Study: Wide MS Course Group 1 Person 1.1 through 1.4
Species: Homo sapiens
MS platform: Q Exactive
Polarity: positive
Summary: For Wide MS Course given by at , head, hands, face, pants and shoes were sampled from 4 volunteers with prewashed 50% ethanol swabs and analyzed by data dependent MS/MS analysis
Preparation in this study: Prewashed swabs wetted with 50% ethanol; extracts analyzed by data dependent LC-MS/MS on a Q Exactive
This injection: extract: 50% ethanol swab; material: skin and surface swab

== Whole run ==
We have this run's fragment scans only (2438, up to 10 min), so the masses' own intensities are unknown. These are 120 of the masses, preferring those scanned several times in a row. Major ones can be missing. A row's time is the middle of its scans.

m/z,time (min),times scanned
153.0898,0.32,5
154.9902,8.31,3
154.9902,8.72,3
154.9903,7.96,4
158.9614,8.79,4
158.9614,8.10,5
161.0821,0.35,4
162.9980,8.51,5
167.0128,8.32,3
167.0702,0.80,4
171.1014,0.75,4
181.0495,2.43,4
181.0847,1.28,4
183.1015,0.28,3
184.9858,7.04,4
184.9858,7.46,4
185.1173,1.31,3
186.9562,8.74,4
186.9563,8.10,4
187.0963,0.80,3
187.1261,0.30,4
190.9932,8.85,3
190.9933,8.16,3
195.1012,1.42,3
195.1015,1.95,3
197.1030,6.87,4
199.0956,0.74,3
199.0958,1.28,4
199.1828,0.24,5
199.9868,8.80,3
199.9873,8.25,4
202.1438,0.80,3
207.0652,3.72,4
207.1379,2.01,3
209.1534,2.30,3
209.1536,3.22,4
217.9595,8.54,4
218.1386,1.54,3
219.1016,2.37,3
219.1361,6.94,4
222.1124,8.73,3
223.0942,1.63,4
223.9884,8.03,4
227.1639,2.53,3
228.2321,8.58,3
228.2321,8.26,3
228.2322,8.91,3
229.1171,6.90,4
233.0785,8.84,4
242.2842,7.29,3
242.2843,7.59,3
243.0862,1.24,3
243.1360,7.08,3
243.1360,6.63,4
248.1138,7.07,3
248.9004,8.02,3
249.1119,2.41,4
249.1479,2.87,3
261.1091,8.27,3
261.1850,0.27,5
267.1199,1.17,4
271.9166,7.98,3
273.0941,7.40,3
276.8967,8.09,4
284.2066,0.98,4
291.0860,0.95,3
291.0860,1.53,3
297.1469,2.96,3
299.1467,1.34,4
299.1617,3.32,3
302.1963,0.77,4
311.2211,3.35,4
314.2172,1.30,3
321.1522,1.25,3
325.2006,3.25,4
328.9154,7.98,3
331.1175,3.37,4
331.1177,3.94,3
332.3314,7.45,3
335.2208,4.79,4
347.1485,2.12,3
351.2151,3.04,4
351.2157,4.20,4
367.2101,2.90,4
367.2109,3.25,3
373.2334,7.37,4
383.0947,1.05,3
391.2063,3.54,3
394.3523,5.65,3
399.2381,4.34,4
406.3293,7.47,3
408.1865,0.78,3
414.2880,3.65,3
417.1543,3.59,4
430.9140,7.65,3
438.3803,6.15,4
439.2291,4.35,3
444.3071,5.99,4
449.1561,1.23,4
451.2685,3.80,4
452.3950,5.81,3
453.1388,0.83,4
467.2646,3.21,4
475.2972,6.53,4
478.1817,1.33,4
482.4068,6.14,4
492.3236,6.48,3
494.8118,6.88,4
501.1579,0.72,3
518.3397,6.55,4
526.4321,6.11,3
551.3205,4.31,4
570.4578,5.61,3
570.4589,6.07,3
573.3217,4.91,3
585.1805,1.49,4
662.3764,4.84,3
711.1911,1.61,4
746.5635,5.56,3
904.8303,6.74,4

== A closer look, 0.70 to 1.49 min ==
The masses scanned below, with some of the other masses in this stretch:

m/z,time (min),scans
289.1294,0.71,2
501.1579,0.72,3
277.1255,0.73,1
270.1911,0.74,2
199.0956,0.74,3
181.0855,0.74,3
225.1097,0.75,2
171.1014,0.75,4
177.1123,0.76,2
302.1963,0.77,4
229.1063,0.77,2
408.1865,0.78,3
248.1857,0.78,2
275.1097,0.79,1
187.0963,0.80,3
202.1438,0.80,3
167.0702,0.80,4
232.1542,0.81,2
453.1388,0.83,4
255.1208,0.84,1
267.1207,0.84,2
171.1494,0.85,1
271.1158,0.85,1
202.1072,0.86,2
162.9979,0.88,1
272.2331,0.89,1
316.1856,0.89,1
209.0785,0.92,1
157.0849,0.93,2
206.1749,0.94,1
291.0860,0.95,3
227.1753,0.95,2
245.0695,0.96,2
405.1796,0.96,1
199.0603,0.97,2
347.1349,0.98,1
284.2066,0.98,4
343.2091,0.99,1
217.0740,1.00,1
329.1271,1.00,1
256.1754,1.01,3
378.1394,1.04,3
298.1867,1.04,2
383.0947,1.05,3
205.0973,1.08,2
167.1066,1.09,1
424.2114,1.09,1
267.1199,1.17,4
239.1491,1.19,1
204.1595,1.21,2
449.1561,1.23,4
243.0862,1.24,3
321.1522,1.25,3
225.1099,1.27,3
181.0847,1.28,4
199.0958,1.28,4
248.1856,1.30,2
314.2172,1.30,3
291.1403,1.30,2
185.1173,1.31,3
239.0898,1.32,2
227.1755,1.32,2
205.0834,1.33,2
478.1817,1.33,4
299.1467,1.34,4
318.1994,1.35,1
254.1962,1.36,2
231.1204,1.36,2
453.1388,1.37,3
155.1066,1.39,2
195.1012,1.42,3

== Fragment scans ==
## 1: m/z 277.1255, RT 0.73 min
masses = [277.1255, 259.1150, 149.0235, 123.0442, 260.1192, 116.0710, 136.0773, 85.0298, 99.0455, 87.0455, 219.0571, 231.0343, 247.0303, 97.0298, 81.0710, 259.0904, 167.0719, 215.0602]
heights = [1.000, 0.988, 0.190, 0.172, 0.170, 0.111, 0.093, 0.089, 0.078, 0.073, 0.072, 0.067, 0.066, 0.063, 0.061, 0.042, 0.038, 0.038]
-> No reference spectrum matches. No formula scored well. Losses from the precursor: H2O to 259.1150. Fragments with one fitting formula: 123.0442 C7H7O2+.

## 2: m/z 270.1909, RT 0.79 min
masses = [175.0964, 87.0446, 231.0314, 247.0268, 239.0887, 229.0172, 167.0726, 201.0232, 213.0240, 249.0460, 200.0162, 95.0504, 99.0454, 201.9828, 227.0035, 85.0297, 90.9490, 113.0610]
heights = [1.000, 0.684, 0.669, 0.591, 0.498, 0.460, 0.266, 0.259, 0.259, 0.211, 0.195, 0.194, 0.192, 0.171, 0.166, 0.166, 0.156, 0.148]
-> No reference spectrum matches. No formula scored well.

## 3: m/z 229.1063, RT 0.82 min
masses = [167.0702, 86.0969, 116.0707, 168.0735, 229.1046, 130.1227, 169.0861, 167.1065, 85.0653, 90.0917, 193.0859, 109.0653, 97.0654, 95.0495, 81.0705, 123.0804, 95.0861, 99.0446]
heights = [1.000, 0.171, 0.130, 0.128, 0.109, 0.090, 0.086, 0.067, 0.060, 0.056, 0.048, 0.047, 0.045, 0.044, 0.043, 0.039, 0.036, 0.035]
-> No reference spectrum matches. No formula scored well. Fragments with one fitting formula: 90.0917 C4H12NO+, 86.0969 C5H12N+, 85.0653 C5H9O+. Commonly read as 86.0969 (leucine or isoleucine immonium), though other structures fit.

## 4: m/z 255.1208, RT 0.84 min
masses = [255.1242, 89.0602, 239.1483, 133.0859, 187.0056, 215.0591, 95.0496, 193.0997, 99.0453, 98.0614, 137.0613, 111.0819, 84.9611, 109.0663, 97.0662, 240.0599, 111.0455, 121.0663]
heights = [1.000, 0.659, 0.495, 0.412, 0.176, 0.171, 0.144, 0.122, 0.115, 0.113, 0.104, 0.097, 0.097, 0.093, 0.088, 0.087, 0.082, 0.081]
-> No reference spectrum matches. No formula scored well. Fragments with one fitting formula: 89.0602 C4H9O2+. Commonly read as 89.0602 (polyethylene glycol unit), though other structures fit.

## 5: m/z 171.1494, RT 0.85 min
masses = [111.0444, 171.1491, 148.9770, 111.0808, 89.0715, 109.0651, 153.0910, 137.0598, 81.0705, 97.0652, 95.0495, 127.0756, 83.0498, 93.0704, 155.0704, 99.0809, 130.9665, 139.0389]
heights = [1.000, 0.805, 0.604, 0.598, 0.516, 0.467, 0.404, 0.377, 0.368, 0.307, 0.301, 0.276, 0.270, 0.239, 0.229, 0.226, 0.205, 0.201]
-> Best ion formula, uncertain: C9H19N2O+. The call may need more than this one scan. Some main peaks are unassigned, so the spectrum may be mixed.

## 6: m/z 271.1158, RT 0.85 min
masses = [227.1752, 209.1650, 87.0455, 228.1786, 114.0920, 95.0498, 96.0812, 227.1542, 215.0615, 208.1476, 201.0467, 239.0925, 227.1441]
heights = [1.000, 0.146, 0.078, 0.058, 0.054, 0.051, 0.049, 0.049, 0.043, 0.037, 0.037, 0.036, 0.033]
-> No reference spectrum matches. No formula scored well. Fragments with one fitting formula: 114.0920 C6H12NO+, 95.0498 C6H7O+.

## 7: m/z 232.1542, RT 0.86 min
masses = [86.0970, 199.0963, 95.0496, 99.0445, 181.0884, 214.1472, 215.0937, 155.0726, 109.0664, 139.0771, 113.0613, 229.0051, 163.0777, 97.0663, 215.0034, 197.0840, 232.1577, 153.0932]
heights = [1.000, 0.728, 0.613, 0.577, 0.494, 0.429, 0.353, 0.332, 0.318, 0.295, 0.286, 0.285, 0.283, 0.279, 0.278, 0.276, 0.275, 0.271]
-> Best ion formula, uncertain: C11H22NO4+. Some main peaks are unassigned, so the spectrum may be mixed.

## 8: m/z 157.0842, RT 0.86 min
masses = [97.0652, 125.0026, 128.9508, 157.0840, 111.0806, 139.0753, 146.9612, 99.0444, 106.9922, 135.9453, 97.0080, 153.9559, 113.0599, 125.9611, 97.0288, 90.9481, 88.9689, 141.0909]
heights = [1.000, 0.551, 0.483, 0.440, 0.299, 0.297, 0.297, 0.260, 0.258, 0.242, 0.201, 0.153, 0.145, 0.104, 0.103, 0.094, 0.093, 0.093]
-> Best ion formula, uncertain: C6H14NaO3+. The call may need more than this one scan.

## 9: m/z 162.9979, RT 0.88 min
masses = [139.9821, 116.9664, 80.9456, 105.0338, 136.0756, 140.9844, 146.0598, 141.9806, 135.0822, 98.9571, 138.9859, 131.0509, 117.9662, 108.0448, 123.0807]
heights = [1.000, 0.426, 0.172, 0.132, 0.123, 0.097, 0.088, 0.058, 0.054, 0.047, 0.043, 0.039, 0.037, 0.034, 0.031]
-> Likely inorganic or metal-containing ion. Confidence 0.80.

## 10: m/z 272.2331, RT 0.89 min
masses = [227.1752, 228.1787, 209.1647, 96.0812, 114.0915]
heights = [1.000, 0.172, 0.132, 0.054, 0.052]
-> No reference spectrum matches. Ranked ion formulas (unconfirmed): C14H30N3O2+ 0.29. Losses from the precursor: C2H7N to 227.1752. Fragments with one fitting formula: 114.0915 C6H12NO+, 96.0812 C6H10N+.

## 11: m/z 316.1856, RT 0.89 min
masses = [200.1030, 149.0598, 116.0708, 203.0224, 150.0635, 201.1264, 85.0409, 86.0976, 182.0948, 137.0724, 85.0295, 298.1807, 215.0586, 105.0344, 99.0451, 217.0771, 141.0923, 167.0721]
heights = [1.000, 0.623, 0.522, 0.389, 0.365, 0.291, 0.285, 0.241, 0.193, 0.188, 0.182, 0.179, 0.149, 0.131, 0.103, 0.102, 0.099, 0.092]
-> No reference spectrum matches. Ranked ion formulas (unconfirmed): C14H26N3O5+ 0.14. Fragments with one fitting formula: 116.0708 C5H10NO2+.

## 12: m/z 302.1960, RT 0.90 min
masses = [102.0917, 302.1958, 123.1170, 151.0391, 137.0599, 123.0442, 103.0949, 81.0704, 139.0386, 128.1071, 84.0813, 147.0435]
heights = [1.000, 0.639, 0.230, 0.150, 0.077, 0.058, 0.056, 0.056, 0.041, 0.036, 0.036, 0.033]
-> [M+H]+ of C15H27NO5, probably CC1(C)CC(OC(=O)CCC(=O)O)CC(C)(C)N1CCO. Confidence 0.71.
Ranked candidates for C15H27NO5 [M+H]+: CC1(C)CC(OC(=O)CCC(=O)O)CC(C)(C)N1CCO (0.71); something else (0.29)
Peaks: 302.1958 precursor; 151.0391 C8H7O3+; 139.0386 C7H7O3+; 137.0599 C8H9O2+; 123.1170 C9H15+; 123.0442 C7H7O2+; 102.0917 C5H12NO+; 81.0704 C6H9+

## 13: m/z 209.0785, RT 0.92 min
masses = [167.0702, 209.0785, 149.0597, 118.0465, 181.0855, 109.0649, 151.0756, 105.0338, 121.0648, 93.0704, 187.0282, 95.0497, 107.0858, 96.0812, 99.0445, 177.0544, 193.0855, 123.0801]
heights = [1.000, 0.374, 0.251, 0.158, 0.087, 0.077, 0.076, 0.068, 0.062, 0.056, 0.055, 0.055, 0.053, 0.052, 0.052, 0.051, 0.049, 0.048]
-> Ion C9H14NaO4+, likely [M+Na]+ of C9H14O4; structure open. Another ion of the same compound would help confirm this. Confidence 0.86.
Peaks: 209.0785 precursor; 167.0702 C9H11O3+; 151.0756 C9H11O2+; 149.0597 C9H9O2+; 121.0648 C8H9O+; 109.0649 C7H9O+; 107.0858 C8H11+; 105.0338 C7H5O+; 99.0445 C5H7O2+; 95.0497 C6H7O+; 93.0704 C7H9+

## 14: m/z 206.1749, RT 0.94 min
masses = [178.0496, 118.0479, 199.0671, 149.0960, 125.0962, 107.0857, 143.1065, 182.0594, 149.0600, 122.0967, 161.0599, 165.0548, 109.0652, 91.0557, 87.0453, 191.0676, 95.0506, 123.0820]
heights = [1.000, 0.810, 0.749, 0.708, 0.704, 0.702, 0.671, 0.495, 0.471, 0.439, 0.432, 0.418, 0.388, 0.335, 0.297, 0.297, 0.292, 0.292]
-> Best ion formula, uncertain: C10H24NO3+. Some main peaks are unassigned, so the spectrum may be mixed.

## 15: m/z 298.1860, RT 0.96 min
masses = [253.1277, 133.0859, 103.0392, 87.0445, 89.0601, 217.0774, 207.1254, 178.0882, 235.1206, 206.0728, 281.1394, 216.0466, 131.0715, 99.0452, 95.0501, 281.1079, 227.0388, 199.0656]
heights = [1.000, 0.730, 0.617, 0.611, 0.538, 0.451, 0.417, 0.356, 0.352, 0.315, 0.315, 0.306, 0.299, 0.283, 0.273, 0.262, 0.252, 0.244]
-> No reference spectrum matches. Ranked ion formulas (unconfirmed): C12H28NO7+ 0.28. Losses from the precursor: C2H7N to 253.1277. Fragments with one fitting formula: 89.0601 C4H9O2+, 87.0445 C4H7O2+. Commonly read as 89.0601 (polyethylene glycol unit), though other structures fit.

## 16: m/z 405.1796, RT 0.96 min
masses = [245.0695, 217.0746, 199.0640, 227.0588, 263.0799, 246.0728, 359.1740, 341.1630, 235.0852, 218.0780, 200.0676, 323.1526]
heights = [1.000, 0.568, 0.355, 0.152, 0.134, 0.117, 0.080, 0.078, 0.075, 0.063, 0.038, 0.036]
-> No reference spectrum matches. Ranked ion formulas (unconfirmed): C16H29N4O6S+ 0.28.

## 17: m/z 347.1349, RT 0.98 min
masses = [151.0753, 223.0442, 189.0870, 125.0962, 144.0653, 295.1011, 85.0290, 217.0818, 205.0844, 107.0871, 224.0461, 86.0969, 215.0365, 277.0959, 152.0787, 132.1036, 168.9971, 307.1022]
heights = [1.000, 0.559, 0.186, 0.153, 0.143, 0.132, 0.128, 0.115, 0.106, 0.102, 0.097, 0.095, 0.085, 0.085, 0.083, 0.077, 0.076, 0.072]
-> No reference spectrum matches. No formula scored well. Fragments with one fitting formula: 144.0653 C6H10NO3+, 86.0969 C5H12N+, 85.0290 C4H5O2+.

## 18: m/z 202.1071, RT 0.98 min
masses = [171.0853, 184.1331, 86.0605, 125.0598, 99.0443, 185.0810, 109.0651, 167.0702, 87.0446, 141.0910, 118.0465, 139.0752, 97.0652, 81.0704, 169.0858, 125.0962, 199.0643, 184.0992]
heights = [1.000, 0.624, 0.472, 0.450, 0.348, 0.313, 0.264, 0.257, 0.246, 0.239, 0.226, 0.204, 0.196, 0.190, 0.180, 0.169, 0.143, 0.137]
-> Ion formula C9H16NO4+; adduct and structure open. Confidence 0.99.
Peaks: 185.0810 C9H13O4+ (NH3 lost); 167.0702 C9H11O3+ (H2O + NH3 lost); 141.0910 C8H13O2+ (CH3NO2 lost); 139.0752 C8H11O2+ (CH5NO2 lost); 125.0598 C7H9O2+ (C2H7NO2 lost); 109.0651 C7H9O+ (C2H7NO3 lost); 99.0443 C5H7O2+; 97.0652 C6H9O+; 87.0446 C4H7O2+; 81.0704 C6H9+

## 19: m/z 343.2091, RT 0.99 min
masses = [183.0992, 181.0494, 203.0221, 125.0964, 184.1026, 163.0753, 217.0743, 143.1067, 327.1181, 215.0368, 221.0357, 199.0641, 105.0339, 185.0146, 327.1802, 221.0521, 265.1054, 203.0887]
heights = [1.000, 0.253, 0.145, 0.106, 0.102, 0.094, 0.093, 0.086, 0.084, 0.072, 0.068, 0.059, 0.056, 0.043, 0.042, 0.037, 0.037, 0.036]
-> Best ion formula, uncertain: C16H32NaO6+. Confidence 0.85.
Peaks: 183.0992 C8H16NaO3+; 163.0753 C10H11O2+; 143.1067 C8H15O2+; 105.0339 C7H5O+

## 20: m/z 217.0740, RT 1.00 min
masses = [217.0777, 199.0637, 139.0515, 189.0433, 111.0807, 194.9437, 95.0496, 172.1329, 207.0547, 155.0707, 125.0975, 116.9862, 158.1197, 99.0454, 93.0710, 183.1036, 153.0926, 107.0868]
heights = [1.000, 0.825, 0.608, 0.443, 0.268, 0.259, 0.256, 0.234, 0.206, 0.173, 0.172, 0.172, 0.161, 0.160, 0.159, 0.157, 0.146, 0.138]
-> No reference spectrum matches. No formula scored well. Losses from the precursor: H2O to 199.0637, C2H4 to 189.0433. Fragments with one fitting formula: 111.0807 C7H11O+, 95.0496 C6H7O+.

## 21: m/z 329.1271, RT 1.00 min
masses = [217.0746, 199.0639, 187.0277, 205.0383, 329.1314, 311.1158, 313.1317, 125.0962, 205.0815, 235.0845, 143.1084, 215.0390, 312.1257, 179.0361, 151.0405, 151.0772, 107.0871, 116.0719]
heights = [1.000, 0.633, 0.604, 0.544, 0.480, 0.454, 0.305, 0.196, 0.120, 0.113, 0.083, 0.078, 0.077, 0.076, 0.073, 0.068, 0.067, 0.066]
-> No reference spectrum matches. Ranked ion formulas (unconfirmed): C13H21N4O4S+ 0.19.

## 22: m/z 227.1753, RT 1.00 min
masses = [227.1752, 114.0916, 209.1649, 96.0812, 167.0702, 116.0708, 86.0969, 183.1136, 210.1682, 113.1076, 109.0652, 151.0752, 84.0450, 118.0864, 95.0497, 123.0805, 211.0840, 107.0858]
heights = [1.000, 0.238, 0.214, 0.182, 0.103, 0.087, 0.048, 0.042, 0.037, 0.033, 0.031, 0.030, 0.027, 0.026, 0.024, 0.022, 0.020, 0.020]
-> Best ion formula, uncertain: C12H23N2O2+. A better scan would help confirm this. Confidence 0.90.
Peaks: 227.1752 precursor; 209.1649 C12H21N2O+ (H2O lost); 183.1136 C9H15N2O2+ (C3H8 lost); 118.0864 C5H12NO2+; 116.0708 C5H10NO2+; 114.0916 C6H12NO+; 113.1076 C6H13N2+; 109.0652 C7H9O+; 107.0858 C8H11+; 96.0812 C6H10N+; 95.0497 C6H7O+; 86.0969 C5H12N+; 84.0450 C4H6NO+

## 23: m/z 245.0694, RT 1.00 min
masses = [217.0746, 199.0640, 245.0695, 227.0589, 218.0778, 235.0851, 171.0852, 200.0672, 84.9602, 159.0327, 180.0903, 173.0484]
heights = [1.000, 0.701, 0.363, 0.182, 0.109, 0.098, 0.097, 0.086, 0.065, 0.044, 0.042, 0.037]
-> Likely metal adduct ion. Confidence 0.85.

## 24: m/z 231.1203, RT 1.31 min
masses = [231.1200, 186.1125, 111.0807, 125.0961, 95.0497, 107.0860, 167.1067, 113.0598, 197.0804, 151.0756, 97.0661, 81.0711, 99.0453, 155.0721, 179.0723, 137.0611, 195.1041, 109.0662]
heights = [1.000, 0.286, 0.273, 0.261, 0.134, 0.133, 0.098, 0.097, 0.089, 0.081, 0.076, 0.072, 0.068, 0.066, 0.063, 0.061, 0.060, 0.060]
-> Best ion formula, uncertain: C9H20NaO5+. Another ion of the same compound would help confirm this.

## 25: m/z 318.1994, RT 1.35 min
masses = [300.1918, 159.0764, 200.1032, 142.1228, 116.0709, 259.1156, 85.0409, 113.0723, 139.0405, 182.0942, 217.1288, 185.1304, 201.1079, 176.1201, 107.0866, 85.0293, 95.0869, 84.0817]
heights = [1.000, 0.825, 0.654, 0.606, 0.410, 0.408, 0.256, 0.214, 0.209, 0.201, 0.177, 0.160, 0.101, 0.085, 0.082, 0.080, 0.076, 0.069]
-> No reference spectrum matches. No formula scored well. Fragments with one fitting formula: 116.0709 C5H10NO2+, 84.0817 C5H10N+.

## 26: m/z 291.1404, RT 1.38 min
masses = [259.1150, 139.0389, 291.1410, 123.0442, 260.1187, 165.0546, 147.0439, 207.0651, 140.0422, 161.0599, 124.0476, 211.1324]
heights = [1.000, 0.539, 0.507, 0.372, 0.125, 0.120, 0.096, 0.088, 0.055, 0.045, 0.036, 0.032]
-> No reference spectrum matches. No formula scored well. Losses from the precursor: CH4O to 259.1150. Fragments with one fitting formula: 123.0442 C7H7O2+.

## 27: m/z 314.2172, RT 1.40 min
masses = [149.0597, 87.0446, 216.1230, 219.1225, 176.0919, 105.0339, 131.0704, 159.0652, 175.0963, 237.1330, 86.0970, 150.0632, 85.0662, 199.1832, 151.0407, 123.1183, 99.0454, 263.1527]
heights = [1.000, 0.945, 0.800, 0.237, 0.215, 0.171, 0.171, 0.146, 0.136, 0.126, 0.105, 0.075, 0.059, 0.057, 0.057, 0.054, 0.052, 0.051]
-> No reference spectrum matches. No formula scored well. Fragments with one fitting formula: 87.0446 C4H7O2+, 86.0970 C5H12N+.

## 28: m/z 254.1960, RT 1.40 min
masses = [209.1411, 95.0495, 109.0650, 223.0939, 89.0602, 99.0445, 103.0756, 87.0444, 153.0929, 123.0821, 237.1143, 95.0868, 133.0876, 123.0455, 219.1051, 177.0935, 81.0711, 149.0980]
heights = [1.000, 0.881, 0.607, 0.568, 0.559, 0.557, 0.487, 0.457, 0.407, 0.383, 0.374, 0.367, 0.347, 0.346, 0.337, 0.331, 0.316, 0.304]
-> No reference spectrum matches. No formula scored well.

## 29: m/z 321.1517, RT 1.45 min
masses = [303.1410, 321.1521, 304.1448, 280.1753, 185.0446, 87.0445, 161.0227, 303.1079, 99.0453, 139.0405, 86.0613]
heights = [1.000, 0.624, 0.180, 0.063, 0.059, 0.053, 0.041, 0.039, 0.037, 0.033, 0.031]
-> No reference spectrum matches. No formula scored well. Losses from the precursor: H2O to 303.1410. Fragments with one fitting formula: 87.0445 C4H7O2+.

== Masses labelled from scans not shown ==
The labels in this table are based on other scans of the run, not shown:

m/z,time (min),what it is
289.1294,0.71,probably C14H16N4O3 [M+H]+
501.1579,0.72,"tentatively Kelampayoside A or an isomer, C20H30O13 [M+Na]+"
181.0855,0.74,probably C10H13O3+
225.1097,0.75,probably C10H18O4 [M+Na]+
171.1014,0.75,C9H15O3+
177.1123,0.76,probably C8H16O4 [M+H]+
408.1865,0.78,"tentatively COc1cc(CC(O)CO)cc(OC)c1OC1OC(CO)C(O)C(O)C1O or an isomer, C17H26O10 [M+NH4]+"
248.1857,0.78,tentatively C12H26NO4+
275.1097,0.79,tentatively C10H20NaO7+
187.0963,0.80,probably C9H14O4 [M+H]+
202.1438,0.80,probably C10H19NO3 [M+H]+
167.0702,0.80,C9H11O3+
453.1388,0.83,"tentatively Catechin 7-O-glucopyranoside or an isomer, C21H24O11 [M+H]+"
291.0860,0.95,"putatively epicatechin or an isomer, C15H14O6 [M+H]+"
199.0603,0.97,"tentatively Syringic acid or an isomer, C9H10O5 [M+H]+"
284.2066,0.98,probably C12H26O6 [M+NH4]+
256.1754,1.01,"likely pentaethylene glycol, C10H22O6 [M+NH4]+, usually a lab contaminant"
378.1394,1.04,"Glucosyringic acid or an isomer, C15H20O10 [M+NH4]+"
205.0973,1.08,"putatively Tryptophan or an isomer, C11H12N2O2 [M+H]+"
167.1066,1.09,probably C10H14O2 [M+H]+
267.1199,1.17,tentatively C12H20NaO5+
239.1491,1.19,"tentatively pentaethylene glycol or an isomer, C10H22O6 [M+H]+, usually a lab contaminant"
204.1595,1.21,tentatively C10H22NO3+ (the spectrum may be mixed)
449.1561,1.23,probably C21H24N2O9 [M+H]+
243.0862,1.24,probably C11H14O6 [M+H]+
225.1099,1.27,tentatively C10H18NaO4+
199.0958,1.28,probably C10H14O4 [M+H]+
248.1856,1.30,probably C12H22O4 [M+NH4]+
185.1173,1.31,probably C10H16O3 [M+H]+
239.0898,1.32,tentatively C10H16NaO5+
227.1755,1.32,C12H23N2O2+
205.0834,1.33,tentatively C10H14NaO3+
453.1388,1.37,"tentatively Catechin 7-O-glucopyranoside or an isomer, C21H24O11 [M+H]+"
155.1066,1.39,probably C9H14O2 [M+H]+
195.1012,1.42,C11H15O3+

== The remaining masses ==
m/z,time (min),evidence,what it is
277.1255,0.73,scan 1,unlabelled
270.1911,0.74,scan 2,unlabelled
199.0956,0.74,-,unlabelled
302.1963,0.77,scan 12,"likely CC1(C)CC(OC(=O)CCC(=O)O)CC(C)(C)N1CCO, C15H27NO5 [M+H]+, usually a lab contaminant"
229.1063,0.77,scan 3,unlabelled
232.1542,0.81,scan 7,tentatively C11H22NO4+ (the spectrum may be mixed)
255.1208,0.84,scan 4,unlabelled
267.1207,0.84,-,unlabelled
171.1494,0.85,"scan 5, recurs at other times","tentatively C9H19N2O+ (the spectrum may be mixed) (perhaps background, or a peak's tail)"
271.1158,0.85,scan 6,unlabelled
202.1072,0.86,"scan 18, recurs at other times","C9H16NO4+ (perhaps background, or a peak's tail)"
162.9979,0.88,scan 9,probably an inorganic or metal-containing ion
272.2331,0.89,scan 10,unlabelled
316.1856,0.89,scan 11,unlabelled
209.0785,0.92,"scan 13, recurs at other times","probably C9H14O4 [M+Na]+ (perhaps background, or a peak's tail)"
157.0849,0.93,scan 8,tentatively C6H14NaO3+
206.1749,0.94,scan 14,tentatively C10H24NO3+ (the spectrum may be mixed)
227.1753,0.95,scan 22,tentatively C12H23N2O2+
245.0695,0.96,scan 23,probably a metal adduct ion
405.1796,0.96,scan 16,unlabelled
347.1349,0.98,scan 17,unlabelled
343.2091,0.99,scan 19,tentatively C16H32NaO6+
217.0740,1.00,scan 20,unlabelled
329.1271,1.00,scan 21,unlabelled
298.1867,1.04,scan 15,unlabelled
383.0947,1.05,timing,probably [M+Na]+ of the molecule that gives 378.1394 (Glucosyringic acid or an isomer)
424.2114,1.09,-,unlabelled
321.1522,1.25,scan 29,unlabelled
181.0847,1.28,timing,probably [M+H-H2O]+ of the molecule that gives 199.0958 (C10H14O4)
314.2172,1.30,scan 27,unlabelled
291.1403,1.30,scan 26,unlabelled
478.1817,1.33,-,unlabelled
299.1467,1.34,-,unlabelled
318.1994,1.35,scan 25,unlabelled
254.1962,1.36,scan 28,unlabelled
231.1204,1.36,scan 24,tentatively C9H20NaO5+

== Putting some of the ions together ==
- At 1.04 min, 2 masses probably come from one molecule, Glucosyringic acid or an isomer (C15H20O10): 378.1394 [M+NH4]+ and 383.0947 [M+Na]+.
- At 1.28 min, 2 masses probably come from one molecule, C10H14O4: 199.0958 [M+H]+ and 181.0847 [M+H-H2O]+.